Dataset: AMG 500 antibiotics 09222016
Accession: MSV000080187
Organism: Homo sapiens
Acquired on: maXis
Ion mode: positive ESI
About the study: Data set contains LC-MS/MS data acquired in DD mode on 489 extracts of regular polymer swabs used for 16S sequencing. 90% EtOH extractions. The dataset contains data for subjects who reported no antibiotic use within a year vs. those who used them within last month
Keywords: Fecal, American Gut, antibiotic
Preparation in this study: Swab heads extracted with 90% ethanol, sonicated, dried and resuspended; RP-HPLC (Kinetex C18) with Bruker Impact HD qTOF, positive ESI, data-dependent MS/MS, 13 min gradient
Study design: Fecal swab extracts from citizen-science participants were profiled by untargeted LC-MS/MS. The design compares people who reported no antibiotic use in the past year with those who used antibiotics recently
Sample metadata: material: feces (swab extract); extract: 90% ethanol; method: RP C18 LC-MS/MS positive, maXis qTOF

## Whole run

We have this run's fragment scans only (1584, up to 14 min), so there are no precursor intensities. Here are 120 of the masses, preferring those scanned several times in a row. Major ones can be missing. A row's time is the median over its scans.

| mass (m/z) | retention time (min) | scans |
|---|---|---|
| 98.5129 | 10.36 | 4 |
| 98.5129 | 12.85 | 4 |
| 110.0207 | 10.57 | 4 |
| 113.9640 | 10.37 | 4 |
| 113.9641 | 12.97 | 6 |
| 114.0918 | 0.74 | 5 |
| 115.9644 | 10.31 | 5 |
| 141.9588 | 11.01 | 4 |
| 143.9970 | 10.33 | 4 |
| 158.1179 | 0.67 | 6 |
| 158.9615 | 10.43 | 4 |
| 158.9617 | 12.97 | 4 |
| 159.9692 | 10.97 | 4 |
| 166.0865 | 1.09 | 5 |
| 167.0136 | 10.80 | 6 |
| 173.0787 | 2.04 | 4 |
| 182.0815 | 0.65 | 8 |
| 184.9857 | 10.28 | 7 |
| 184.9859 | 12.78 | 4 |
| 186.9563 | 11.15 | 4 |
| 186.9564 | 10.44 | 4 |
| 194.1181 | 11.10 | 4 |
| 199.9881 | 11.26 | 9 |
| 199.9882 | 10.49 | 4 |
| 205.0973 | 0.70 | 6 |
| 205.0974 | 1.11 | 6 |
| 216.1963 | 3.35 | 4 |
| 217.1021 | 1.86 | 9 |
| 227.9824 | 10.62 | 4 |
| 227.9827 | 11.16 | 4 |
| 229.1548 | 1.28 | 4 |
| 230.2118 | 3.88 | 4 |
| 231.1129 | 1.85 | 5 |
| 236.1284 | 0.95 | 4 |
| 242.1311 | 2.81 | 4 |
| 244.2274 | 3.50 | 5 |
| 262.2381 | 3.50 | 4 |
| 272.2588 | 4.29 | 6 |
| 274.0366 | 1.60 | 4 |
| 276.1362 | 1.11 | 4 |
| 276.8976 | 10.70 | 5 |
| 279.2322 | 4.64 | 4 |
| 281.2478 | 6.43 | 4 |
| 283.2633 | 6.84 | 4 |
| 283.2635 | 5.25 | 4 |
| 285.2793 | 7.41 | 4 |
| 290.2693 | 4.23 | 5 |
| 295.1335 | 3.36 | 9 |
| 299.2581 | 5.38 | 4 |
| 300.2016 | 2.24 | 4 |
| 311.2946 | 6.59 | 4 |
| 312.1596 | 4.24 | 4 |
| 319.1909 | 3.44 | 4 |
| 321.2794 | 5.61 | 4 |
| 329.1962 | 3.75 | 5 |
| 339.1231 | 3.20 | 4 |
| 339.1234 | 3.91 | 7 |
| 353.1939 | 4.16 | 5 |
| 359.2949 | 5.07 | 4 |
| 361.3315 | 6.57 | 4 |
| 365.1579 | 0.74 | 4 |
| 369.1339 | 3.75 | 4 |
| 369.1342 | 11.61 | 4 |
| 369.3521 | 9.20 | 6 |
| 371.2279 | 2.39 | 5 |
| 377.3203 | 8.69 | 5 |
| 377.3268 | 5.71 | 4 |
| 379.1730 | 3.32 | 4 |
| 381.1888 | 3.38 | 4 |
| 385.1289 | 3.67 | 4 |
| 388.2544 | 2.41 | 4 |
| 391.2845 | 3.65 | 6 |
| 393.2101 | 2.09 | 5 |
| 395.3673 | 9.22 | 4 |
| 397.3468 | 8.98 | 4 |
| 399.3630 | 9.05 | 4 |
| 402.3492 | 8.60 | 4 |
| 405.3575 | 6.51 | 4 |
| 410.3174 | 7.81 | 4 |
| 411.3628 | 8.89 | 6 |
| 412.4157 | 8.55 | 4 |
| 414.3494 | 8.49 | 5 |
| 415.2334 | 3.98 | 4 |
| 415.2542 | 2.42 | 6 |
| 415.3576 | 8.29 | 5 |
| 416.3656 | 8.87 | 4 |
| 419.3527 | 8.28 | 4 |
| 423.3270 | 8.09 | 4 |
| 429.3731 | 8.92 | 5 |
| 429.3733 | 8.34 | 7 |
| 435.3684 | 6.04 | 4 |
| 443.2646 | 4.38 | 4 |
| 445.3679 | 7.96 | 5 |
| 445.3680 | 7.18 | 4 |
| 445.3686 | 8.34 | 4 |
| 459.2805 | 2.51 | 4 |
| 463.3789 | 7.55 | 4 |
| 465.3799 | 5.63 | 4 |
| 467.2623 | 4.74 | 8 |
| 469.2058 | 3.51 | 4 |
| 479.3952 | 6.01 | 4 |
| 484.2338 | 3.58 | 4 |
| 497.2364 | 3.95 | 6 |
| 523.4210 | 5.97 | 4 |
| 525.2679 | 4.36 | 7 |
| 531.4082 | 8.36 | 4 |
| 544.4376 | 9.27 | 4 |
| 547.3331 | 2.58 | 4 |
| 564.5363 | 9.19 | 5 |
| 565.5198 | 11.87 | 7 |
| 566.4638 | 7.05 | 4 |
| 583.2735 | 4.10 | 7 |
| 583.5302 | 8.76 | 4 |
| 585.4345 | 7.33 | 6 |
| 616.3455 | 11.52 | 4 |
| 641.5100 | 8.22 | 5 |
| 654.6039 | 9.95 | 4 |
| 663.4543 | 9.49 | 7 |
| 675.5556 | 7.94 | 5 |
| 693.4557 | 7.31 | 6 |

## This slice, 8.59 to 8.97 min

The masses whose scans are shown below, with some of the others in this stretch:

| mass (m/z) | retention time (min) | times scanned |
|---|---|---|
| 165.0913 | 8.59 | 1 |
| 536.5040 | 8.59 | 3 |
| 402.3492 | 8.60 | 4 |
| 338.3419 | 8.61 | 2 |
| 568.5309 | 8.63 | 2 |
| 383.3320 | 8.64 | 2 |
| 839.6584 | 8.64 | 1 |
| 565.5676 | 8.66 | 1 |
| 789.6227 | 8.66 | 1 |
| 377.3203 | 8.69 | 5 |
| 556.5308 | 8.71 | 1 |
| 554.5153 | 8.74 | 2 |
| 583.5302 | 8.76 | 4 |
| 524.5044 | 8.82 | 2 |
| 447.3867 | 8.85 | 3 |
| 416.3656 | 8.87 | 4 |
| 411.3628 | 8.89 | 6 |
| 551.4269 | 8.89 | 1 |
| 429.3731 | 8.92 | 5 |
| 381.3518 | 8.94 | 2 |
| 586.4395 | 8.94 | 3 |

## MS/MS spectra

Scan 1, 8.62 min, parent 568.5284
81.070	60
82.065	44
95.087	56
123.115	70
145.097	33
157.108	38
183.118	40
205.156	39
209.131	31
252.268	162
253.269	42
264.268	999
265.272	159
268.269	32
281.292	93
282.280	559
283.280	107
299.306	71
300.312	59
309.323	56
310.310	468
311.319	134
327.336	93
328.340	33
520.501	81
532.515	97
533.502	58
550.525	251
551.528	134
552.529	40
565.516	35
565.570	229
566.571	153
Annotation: Composition C35H70NO4+; not identified further.

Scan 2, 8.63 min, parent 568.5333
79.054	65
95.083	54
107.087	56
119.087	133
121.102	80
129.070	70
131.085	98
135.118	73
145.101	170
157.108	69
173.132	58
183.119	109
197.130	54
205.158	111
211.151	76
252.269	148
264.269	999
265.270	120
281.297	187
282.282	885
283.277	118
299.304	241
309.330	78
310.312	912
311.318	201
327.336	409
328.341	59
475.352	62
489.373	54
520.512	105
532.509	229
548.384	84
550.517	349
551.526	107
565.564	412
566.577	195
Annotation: Small ions: 145.101 C11H13+, 121.102 C9H13+, 79.054 C6H7+.

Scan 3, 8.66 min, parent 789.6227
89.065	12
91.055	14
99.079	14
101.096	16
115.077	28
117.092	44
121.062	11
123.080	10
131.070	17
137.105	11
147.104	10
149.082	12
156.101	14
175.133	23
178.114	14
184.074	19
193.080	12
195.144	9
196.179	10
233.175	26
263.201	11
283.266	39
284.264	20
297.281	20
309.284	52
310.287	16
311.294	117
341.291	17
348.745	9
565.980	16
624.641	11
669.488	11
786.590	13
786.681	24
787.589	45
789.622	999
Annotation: Small ions: 149.082 C7H9N4+, 117.092 C6H13O2+, 101.096 C6H13O+.

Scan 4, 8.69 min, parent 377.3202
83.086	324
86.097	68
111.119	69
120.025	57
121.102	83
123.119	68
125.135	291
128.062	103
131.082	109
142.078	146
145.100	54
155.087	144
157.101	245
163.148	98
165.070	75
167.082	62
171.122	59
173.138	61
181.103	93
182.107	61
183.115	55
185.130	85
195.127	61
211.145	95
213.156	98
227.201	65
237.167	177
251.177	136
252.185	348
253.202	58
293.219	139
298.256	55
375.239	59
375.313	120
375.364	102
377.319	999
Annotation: Small ions: 167.082 C8H11N2O2+, 163.148 C12H19+, 131.082 C5H11N2O2+, 83.086 C6H11+.

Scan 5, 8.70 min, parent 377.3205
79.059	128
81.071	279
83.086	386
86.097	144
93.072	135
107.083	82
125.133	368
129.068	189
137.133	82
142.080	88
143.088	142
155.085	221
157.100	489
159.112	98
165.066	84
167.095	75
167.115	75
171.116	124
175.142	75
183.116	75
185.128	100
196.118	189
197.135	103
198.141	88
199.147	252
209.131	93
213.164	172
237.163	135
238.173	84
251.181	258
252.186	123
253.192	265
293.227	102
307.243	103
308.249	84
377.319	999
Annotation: Small ions: 137.133 C10H17+, 125.133 C9H17+, 86.097 C5H12N+, 83.086 C6H11+. Often a marker: 86.097 (leucine or isoleucine immonium); isomers are possible.

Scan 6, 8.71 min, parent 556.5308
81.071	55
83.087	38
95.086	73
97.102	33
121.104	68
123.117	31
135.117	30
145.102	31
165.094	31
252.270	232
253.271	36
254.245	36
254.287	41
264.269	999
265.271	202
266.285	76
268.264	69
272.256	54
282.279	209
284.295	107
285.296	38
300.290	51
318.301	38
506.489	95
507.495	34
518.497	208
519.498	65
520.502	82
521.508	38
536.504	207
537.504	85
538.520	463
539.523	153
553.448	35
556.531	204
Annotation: Tentatively the lipid Cer 34:0;O3 (C34H69NO4, [M+H]+). Confidence 0.56.
Peak assignments:
- 81.071 C6H9+
- 95.086 C7H11+
- 252.270 C17H34N+
- 264.269 C18H34N+
- 266.285 C18H36N+
- 268.264 C17H34NO+
- 282.279 C18H36NO+
- 284.295 C18H38NO+
- 300.290 C18H38NO2+
- 538.520 C34H68NO3+ (H2O lost)
- 556.531 C34H70NO4+ (precursor)

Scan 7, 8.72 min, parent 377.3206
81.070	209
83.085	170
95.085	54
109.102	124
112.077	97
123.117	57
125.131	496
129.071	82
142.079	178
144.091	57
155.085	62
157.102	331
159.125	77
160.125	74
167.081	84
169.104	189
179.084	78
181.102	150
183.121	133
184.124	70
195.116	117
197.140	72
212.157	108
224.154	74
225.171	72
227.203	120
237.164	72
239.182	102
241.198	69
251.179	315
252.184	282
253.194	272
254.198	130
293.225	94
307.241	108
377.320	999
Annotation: Composition C28H41+; not identified further.

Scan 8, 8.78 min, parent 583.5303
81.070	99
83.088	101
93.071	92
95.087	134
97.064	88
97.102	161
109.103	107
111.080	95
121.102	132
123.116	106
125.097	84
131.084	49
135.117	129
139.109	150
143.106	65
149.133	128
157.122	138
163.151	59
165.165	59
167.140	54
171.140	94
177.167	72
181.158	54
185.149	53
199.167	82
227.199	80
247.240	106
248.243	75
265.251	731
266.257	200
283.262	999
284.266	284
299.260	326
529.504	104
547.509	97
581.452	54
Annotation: Composition C36H71O5+; not identified further. This scan alone may not settle the call.

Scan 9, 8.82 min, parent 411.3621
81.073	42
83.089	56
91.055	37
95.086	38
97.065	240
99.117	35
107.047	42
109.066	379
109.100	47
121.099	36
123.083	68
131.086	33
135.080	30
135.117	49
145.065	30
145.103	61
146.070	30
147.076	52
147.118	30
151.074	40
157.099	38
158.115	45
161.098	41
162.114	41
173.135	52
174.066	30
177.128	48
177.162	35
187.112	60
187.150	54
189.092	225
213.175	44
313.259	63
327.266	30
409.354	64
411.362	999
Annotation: Best ion formula, uncertain: C29H47O+.

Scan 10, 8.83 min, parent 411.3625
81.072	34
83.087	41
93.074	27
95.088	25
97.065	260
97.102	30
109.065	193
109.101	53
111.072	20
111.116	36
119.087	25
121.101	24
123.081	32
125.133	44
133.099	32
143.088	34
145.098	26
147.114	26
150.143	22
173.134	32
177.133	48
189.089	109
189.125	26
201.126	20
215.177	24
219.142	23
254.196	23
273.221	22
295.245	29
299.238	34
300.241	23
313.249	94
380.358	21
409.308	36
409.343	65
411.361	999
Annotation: Likely formula C29H46O ([M+H]+, ion C29H47O+). Confidence 0.74.
Peak assignments:
- 97.065 C6H9O+
- 97.102 C7H13+
- 109.065 C7H9O+
- 109.101 C8H13+
- 111.116 C8H15+
- 121.101 C9H13+
- 123.081 C8H11O+
- 125.133 C9H17+
- 273.221 C19H29O+ (C10H18 lost)
- 299.238 C21H31O+ (C8H16 lost)
- 411.361 C29H47O+ (precursor)
Chance of each structure for C29H46O [M+H]+:
- Stigmasta-4,22-dien-3-one, CCC(C=CC(C)C1CCC2C3CCC4=CC(=O)CCC4(C)C3CCC12C)C(C)C (9%)
- C=C(CCC(C)C1CCC2C3CCC4=CC(=O)CCC4(C)C3CCC12C)C(C)(C)C (9%)
- CC(C)=C(C)CCC(C)C1CCC2C3C(C)CC4=CC(=O)CCC4(C)C3CCC12C (8%)
- CCC(=CCC(C)C)C(C)C1CCC2C3CCC4=CC(=O)CCC4(C)C3CCC12C (6%)
- C=C(C)C(C)(C)CCC(C)C1CCC2C3CCC4=CC(=O)CCC4(C)C3CCC12C (5%)
- none of these (63%)

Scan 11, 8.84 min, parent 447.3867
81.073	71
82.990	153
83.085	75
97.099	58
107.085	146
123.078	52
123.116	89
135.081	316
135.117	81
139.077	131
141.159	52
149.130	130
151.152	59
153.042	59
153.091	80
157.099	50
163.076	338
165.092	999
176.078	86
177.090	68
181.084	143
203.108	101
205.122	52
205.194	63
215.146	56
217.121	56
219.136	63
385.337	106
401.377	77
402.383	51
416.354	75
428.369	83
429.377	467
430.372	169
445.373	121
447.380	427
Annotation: Neutral losses: H2O to 429.377. Small ions: 135.117 C10H15+, 135.081 C9H11O+, 83.085 C6H11+.

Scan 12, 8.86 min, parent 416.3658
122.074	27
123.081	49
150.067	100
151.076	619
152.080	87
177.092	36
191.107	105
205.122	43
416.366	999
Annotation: Small ions: 151.076 C9H11O2+. Tentative formulas, best first: C24H51NO2P+, score 0.09.

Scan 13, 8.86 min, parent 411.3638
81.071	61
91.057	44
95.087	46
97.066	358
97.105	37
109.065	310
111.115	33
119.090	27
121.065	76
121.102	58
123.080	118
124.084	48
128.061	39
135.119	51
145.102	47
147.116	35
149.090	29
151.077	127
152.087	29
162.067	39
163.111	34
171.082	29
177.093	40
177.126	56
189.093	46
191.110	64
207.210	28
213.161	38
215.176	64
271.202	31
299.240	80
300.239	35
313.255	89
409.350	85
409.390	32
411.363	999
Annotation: Best ion formula, uncertain: C29H47O+. This scan alone may not settle the call.

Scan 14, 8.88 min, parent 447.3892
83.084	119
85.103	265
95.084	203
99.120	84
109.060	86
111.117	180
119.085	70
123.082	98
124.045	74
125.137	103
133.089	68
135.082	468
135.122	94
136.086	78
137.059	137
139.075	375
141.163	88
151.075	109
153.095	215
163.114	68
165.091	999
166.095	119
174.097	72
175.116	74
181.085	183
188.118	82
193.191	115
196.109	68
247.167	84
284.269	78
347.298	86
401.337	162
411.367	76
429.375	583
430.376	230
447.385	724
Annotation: Small ions: 111.117 C8H15+.

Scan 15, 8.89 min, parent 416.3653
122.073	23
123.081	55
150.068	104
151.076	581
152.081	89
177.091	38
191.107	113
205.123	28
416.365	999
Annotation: Small ions: 151.076 C9H11O2+, 123.081 C8H11O+. Tentative formulas, best first: C24H51NO2P+, score 0.10.

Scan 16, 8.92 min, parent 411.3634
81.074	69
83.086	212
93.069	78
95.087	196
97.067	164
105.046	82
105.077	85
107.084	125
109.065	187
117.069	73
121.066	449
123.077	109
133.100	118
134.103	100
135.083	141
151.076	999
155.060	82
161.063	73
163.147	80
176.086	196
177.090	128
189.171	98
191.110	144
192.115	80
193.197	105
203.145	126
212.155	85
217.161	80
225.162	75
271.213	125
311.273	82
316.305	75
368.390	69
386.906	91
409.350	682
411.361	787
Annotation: Best ion formula, uncertain: C29H47O+. This scan alone may not settle the call.

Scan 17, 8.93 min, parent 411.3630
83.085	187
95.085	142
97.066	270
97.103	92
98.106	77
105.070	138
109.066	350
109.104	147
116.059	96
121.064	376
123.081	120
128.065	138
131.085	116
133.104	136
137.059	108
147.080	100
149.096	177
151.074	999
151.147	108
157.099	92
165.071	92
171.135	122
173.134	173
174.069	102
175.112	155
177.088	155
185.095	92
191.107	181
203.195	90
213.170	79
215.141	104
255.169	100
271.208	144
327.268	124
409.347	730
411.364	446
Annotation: Composition C29H47O+; not identified further. This scan alone may not settle the call.

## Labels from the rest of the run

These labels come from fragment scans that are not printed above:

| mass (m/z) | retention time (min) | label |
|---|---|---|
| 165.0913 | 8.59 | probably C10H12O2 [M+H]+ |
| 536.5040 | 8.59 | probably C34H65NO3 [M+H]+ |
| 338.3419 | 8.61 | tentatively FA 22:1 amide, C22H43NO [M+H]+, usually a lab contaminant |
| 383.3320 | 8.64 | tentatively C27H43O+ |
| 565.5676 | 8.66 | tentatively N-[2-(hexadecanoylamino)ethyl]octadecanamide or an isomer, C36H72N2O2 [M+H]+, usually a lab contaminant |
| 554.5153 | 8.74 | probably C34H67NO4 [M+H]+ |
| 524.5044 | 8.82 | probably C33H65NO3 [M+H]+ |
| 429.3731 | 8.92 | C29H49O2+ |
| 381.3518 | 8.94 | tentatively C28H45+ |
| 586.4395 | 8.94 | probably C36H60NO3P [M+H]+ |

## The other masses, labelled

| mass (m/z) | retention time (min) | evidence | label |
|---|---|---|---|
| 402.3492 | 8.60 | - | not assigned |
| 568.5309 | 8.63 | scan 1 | probably C35H70NO4+ |
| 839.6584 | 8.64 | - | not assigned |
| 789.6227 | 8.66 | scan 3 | not assigned |
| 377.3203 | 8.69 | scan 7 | probably C28H41+ |
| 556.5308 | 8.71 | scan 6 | tentatively Cer 34:0;O3, C34H69NO4 [M+H]+ |
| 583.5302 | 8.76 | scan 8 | probably C36H71O5+ |
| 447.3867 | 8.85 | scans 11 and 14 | not assigned |
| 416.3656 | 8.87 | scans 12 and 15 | not assigned |
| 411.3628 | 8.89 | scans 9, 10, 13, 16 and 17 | probably C29H46O [M+H]+ |
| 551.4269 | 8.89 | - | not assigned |